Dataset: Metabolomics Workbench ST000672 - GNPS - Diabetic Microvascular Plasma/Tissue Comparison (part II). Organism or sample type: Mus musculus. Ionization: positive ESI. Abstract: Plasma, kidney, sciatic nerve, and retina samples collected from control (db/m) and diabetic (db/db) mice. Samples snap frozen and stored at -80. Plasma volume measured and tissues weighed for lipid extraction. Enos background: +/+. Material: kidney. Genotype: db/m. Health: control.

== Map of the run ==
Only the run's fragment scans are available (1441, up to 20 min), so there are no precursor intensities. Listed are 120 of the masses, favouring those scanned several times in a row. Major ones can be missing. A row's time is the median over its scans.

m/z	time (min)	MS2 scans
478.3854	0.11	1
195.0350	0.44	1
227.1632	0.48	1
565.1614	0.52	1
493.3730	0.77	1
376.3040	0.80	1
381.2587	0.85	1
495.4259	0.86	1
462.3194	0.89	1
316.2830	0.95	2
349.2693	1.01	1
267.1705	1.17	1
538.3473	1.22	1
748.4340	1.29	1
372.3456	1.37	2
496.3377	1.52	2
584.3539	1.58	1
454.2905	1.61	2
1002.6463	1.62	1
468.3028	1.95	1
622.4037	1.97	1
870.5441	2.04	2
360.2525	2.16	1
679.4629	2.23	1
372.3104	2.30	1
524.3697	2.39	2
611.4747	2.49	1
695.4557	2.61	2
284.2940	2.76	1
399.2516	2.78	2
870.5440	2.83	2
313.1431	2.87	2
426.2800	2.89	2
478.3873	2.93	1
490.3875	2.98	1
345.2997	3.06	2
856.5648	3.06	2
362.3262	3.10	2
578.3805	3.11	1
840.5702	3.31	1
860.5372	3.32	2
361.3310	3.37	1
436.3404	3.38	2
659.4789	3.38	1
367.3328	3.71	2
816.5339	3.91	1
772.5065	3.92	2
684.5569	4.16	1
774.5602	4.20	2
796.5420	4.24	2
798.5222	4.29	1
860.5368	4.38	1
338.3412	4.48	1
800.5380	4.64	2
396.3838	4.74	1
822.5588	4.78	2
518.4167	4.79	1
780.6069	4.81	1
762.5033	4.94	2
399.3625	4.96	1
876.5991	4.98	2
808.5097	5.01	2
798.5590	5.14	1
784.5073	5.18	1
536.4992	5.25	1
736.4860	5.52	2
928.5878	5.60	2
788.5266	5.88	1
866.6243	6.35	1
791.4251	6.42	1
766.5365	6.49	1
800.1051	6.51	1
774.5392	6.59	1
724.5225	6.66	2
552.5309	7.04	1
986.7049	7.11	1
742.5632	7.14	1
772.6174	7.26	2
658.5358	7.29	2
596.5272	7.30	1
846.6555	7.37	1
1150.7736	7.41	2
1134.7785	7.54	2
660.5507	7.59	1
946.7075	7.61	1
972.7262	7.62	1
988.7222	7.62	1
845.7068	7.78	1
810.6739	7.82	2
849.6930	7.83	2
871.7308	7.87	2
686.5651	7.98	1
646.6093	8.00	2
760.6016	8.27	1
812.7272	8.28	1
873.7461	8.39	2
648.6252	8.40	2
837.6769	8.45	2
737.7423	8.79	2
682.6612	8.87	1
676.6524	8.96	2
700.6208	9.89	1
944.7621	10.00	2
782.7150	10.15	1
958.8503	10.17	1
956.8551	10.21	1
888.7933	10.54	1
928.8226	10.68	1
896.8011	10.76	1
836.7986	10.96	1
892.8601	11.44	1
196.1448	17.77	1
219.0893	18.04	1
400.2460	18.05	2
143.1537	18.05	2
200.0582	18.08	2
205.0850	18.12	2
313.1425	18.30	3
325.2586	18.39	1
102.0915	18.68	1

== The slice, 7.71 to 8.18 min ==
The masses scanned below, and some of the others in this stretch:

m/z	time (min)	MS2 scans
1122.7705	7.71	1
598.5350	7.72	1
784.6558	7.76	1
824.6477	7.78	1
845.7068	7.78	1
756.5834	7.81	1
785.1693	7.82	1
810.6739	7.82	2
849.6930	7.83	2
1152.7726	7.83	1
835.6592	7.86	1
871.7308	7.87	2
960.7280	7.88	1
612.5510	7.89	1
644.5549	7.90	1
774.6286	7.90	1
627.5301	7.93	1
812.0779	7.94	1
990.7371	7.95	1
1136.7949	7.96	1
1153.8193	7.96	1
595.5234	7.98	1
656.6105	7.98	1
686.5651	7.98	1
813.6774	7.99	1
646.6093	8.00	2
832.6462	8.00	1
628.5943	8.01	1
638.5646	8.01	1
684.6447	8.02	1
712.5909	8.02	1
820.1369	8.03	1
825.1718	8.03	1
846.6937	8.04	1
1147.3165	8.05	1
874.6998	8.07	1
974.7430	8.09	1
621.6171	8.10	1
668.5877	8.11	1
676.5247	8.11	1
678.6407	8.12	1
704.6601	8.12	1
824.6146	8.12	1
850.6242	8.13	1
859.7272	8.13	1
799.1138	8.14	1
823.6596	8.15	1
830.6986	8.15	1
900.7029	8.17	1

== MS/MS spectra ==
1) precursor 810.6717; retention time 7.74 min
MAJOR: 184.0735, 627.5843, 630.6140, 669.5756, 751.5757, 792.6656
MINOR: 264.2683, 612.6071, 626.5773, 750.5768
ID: Precursor loses H2O to 792.6656, C6H12O6 to 630.6140.

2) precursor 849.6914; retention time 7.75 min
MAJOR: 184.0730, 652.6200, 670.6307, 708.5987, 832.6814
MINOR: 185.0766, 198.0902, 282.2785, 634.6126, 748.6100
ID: Lipid PC 39:0 (C47H94NO8P, [M+NH4]+); chains and positions are not fixed.
Peak assignments: 282.2785: C18H36NO+; 634.6126: C41H80NO3+; 832.6814: C47H95NO8P+ (loss of NH3)

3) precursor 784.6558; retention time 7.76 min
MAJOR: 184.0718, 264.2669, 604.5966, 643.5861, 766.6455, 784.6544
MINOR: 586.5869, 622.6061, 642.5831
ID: Composition C46H90NO8+; not identified further.
Peak assignments: 264.2669: C18H34N+; 586.5869: C40H76NO+ (loss of C6H14O7); 604.5966: C40H78NO2+ (loss of C6H12O6); 643.5861: C39H79O6+ (loss of C7H11NO2)

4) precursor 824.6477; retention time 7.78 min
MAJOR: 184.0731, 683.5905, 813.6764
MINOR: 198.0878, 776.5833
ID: Likely formula C48H90NO7P ([M+H]+, ion C48H91NO7P+).
Peak assignments: 198.0878: C6H17NO4P+

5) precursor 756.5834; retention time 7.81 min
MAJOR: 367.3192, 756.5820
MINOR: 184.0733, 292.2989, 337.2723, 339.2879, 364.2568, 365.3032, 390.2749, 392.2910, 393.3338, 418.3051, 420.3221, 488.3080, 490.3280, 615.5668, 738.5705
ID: Composition C43H83NO7P+; not identified further.
Peak assignments: 292.2989: C20H38N+; 337.2723: C21H37O3+; 339.2879: C21H39O3+; 365.3032: C23H41O3+; 367.3192: C23H43O3+; 393.3338: C25H45O3+; 418.3051: C22H45NO4P+; 420.3221: C22H47NO4P+; 490.3280: C25H49NO6P+; 615.5668: C41H75O3+ (loss of C2H8NO4P); 756.5820: C43H83NO7P+ precursor

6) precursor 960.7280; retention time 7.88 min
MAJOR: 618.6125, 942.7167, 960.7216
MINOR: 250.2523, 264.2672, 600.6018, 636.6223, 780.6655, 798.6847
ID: Precursor loses H2O to 942.7167, C6H12O6 to 780.6655, C12H20O10 to 636.6223. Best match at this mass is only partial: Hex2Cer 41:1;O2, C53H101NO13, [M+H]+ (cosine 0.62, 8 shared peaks).

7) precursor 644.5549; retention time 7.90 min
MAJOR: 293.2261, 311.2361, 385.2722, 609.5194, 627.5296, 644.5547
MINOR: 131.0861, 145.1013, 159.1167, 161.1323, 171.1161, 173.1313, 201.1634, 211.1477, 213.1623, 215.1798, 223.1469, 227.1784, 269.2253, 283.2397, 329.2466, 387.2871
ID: Ion formula probably C41H74NO4+.
Peak assignments: 131.0861: C10H11+; 145.1013: C11H13+; 159.1167: C12H15+; 161.1323: C12H17+; 171.1161: C13H15+; 173.1313: C13H17+; 201.1634: C15H21+; 211.1477: C16H19+; 213.1623: C16H21+; 215.1798: C16H23+; 223.1469: C17H19+; 227.1784: C17H23+; 269.2253: C20H29+; 283.2397: C21H31+; 293.2261: C22H29+; 311.2361: C22H31O+; 329.2466: C22H33O2+; 387.2871: C25H39O3+; 609.5194: C41H69O3+ (loss of H2O + NH3); 627.5296: C41H71O4+ (loss of NH3); 644.5547: C41H74NO4+ precursor

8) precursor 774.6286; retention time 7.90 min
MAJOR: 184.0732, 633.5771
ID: Lipid PC O-36:1 (C44H88NO7P, [M+H]+); chains and positions are not fixed. A better scan would help confirm this.

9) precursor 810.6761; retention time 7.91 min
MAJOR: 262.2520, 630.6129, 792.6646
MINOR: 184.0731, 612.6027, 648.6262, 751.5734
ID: Composition C48H92NO8+; not identified further.
Peak assignments: 262.2520: C18H32N+; 612.6027: C42H78NO+ (loss of C6H14O7); 630.6129: C42H80NO2+ (loss of C6H12O6); 648.6262: C42H82NO3+ (loss of C6H10O5); 792.6646: C48H90NO7+ (loss of H2O)

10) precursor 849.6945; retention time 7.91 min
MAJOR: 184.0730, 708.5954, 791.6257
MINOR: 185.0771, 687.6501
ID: Composition C47H98N2O8P+; not identified further.
Peak assignments: 687.6501: C41H88N2O3P+ (loss of C6H10O5); 708.5954: C39H83NO7P+ (loss of C8H15NO); 791.6257: C43H88N2O8P+ (loss of C4H10)

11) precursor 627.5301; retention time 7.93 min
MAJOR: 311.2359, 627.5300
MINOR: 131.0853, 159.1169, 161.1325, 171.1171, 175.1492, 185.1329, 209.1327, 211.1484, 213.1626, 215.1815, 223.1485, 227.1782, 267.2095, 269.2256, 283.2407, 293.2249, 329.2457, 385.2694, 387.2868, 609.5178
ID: Composition C41H71O4+; not identified further.
Peak assignments: 131.0853: C10H11+; 159.1169: C12H15+; 161.1325: C12H17+; 171.1171: C13H15+; 175.1492: C13H19+; 185.1329: C14H17+; 209.1327: C16H17+; 211.1484: C16H19+; 213.1626: C16H21+; 223.1485: C17H19+; 227.1782: C17H23+; 267.2095: C20H27+; 269.2256: C20H29+; 283.2407: C21H31+; 293.2249: C22H29+; 311.2359: C22H31O+; 329.2457: C22H33O2+; 387.2868: C25H39O3+; 609.5178: C41H69O3+ (loss of H2O); 627.5300: C41H71O4+ precursor

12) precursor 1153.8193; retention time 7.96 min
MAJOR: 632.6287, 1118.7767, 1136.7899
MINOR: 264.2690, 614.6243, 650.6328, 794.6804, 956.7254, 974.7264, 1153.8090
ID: Composition C60H117N2O18+; not identified further.

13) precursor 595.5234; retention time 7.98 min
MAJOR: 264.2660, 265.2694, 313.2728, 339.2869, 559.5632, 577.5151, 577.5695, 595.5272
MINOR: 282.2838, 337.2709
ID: Composition C37H71O5+; not identified further.

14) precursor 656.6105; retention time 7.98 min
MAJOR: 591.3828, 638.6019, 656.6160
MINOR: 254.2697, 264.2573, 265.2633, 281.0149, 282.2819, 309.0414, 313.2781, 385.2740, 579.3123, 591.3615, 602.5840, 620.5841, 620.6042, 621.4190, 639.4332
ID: Composition C40H82NO5+; not identified further. A better scan would help confirm this.

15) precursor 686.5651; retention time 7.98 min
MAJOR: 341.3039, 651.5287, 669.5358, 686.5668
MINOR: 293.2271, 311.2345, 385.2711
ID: Composition C43H76NO5+; not identified further.
Peak assignments: 293.2271: C22H29+; 311.2345: C22H31O+; 341.3039: C21H41O3+; 385.2711: C25H37O3+; 651.5287: C43H71O4+ (loss of H2O + NH3); 686.5668: C43H76NO5+ precursor

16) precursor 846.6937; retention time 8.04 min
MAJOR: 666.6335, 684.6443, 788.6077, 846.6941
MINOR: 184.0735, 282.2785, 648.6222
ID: Likely formula C48H95NO10 ([M+H]+, ion C48H96NO10+).
Peak assignments: 282.2785: C18H36NO+; 648.6222: C42H82NO3+ (loss of C6H14O7); 666.6335: C42H84NO4+ (loss of C6H12O6); 684.6443: C42H86NO5+ (loss of C6H10O5); 846.6941: C48H96NO10+ precursor

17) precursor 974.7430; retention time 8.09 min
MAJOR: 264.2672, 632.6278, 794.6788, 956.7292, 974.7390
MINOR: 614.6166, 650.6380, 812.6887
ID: Likely formula C54H103NO13 ([M+H]+, ion C54H104NO13+).
Peak assignments: 264.2672: C18H34N+; 614.6166: C42H80NO+; 632.6278: C42H82NO2+; 650.6380: C42H84NO3+; 956.7292: C54H102NO12+ (loss of H2O); 974.7390: C54H104NO13+ precursor

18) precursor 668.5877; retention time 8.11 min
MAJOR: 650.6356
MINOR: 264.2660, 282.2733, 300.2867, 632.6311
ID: Composition C42H79NNaO3+; not identified further. This ion alone may not settle the call.

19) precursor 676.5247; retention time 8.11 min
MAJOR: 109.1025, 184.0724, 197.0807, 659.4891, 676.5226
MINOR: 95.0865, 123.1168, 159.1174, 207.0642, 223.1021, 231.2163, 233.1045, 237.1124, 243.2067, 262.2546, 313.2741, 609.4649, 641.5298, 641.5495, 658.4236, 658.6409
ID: ether phosphatidylcholine; PC O-29:1; C37H74NO7P; [M+H]+.
Peak assignments: 95.0865: C7H11+; 109.1025: C8H13+; 123.1168: C9H15+; 159.1174: C12H15+; 197.0807: C10H13O4+; 207.0642: C11H11O4+; 237.1124: C13H17O4+; 262.2546: C18H32N+; 313.2741: C19H37O3+; 609.4649: C36H66O5P+; 676.5226: C37H75NO7P+ precursor

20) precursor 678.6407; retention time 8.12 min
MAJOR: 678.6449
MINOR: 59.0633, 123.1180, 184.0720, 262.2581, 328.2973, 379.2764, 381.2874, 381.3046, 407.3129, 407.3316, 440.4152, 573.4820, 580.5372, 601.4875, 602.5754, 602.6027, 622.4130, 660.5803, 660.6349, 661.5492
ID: Precursor loses H2O to 660.6349. Low-mass fragments fit 123.1180 C9H15+.

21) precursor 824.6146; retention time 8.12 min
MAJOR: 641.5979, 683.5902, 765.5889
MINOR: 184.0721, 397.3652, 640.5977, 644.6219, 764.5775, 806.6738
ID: Composition C47H87NO8P+; not identified further.
Peak assignments: 397.3652: C25H49O3+; 641.5979: C40H82O3P+ (loss of C7H5NO5)

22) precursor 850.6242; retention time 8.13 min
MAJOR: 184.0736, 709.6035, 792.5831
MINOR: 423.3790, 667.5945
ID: Ion formula probably C47H90NNaO8P+. This ion alone may not settle the call.

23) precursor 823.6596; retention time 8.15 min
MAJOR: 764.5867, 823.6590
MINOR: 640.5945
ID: Lipid SM 41:1;O2 (C46H93N2O6P, [M+Na]+); chains and positions are not fixed.
Peak assignments: 764.5867: C43H84NNaO6P+ (loss of C3H9N); 823.6590: C46H93N2NaO6P+ precursor

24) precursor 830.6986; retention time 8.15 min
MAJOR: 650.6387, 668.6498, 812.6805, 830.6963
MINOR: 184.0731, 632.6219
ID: Precursor loses C6H10O5 to 668.6498, C6H12O6 to 650.6387.

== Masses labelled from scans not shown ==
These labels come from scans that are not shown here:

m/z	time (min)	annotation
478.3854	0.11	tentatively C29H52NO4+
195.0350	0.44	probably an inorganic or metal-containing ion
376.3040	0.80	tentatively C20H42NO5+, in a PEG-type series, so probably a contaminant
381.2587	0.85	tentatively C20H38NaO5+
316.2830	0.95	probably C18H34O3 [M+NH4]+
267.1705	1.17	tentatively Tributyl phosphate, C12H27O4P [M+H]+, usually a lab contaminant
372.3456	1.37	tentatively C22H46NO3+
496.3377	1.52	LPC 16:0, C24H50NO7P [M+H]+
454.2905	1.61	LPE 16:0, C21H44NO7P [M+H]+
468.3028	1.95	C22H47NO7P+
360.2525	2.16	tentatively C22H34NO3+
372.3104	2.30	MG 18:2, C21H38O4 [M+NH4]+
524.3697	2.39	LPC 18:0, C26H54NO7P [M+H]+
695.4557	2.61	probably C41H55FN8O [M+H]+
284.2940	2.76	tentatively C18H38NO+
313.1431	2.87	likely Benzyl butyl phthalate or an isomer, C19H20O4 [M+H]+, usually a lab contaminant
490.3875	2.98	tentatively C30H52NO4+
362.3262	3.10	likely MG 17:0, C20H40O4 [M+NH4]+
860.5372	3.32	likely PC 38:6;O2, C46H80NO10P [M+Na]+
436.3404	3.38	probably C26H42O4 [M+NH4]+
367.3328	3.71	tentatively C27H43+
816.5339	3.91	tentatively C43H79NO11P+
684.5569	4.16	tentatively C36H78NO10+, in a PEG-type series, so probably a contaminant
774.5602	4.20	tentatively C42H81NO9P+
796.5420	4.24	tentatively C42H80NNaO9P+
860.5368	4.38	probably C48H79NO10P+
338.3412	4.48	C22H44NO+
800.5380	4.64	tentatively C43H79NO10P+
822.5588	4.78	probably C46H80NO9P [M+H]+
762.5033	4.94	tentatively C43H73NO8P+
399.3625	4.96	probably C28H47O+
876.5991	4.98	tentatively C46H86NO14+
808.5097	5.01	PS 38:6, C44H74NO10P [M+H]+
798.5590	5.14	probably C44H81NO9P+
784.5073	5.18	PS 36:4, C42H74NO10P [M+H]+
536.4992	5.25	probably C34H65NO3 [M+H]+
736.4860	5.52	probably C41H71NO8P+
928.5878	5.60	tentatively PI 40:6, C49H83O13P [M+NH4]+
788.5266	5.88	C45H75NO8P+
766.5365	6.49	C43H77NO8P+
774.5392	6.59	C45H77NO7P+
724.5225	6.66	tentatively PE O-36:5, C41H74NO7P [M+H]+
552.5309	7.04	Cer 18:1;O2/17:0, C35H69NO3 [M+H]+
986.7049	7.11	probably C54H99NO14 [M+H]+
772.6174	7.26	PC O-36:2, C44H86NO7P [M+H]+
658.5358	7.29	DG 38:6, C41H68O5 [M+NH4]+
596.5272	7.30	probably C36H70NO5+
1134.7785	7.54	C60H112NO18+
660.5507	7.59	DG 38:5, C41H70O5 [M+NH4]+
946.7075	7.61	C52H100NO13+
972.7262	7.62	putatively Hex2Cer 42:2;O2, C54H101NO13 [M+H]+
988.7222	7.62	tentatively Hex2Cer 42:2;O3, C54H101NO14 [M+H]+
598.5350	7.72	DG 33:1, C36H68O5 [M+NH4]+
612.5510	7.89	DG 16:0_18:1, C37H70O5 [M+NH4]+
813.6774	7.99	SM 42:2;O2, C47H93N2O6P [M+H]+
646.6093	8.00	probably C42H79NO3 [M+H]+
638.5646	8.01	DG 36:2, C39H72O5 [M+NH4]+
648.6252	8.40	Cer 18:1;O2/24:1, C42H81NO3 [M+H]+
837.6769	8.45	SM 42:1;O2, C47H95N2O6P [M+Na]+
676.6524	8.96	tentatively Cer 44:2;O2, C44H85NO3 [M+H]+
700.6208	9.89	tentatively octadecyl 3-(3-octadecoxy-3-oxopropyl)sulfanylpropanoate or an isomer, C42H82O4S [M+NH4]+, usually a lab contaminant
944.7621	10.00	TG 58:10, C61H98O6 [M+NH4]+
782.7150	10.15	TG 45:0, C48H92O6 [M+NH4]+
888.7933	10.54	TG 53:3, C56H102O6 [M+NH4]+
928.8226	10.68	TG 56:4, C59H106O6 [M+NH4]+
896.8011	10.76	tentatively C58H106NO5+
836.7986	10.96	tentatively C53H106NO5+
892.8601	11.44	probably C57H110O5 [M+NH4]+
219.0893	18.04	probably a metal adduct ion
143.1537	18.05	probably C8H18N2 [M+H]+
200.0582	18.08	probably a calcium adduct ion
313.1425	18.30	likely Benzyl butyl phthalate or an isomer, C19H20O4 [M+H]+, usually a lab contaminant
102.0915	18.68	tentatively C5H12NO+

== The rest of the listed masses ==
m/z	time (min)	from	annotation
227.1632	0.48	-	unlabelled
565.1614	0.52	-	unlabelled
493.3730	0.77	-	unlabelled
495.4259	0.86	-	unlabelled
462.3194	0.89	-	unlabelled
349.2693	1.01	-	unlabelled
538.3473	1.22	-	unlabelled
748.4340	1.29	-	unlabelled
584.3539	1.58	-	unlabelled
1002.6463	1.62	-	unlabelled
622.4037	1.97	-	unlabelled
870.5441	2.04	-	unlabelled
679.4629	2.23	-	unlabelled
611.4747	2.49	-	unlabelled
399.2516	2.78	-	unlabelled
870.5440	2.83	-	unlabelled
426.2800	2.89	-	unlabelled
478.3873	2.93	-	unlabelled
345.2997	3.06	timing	probably [M+H]+ of the molecule that gives 362.3262 (likely MG 17:0)
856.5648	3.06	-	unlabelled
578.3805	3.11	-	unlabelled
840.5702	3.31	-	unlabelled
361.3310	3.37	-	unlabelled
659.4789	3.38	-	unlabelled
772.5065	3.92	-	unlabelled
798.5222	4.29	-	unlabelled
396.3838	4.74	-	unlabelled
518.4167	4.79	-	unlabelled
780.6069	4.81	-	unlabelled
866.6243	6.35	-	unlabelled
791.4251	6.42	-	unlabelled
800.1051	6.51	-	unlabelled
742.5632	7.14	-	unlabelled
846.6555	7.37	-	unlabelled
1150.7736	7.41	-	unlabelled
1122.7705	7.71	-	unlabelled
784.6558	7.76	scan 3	C46H90NO8+
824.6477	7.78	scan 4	probably C48H90NO7P [M+H]+
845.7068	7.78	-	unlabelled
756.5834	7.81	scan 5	C43H83NO7P+
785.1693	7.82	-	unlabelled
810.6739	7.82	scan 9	C48H92NO8+
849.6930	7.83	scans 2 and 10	PC 39:0, C47H94NO8P [M+NH4]+
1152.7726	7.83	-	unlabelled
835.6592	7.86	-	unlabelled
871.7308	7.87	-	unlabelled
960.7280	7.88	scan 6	unlabelled
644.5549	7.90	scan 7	tentatively C41H74NO4+
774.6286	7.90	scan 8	likely PC O-36:1, C44H88NO7P [M+H]+
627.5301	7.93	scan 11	C41H71O4+
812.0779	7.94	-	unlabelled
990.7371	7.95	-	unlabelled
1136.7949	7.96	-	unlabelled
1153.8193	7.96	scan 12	probably C60H117N2O18+
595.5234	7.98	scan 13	probably C37H71O5+
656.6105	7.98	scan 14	probably C40H82NO5+
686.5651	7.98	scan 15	C43H76NO5+
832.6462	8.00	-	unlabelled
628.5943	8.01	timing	probably [M+H-H2O]+ of the molecule that gives 646.6093 (C42H79NO3)
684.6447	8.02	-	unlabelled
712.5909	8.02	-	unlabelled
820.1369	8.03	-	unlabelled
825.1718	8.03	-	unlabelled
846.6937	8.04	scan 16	probably C48H95NO10 [M+H]+
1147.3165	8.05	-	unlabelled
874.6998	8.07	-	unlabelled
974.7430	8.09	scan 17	probably C54H103NO13 [M+H]+
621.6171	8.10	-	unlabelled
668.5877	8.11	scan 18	probably C42H79NNaO3+
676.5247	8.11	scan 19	PC O-29:1, C37H74NO7P [M+H]+
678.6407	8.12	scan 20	unlabelled
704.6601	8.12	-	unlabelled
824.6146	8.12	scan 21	C47H87NO8P+
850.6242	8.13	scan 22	tentatively C47H90NNaO8P+
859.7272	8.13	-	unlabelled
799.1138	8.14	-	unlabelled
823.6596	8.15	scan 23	SM 41:1;O2, C46H93N2O6P [M+Na]+
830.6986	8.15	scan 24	unlabelled
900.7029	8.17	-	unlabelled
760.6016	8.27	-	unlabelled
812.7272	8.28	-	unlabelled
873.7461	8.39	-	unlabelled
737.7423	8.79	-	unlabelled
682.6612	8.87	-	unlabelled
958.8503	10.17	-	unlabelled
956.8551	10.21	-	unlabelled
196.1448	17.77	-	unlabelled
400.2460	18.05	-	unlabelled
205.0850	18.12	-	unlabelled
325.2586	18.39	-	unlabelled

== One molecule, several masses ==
- At 3.10 min, 2 masses probably come from one molecule, likely MG 17:0 (C20H40O4): 362.3262 [M+NH4]+ and 345.2997 [M+H]+.
- At 8.00 min, 2 masses probably come from one molecule, C42H79NO3: 646.6093 [M+H]+ and 628.5943 [M+H-H2O]+.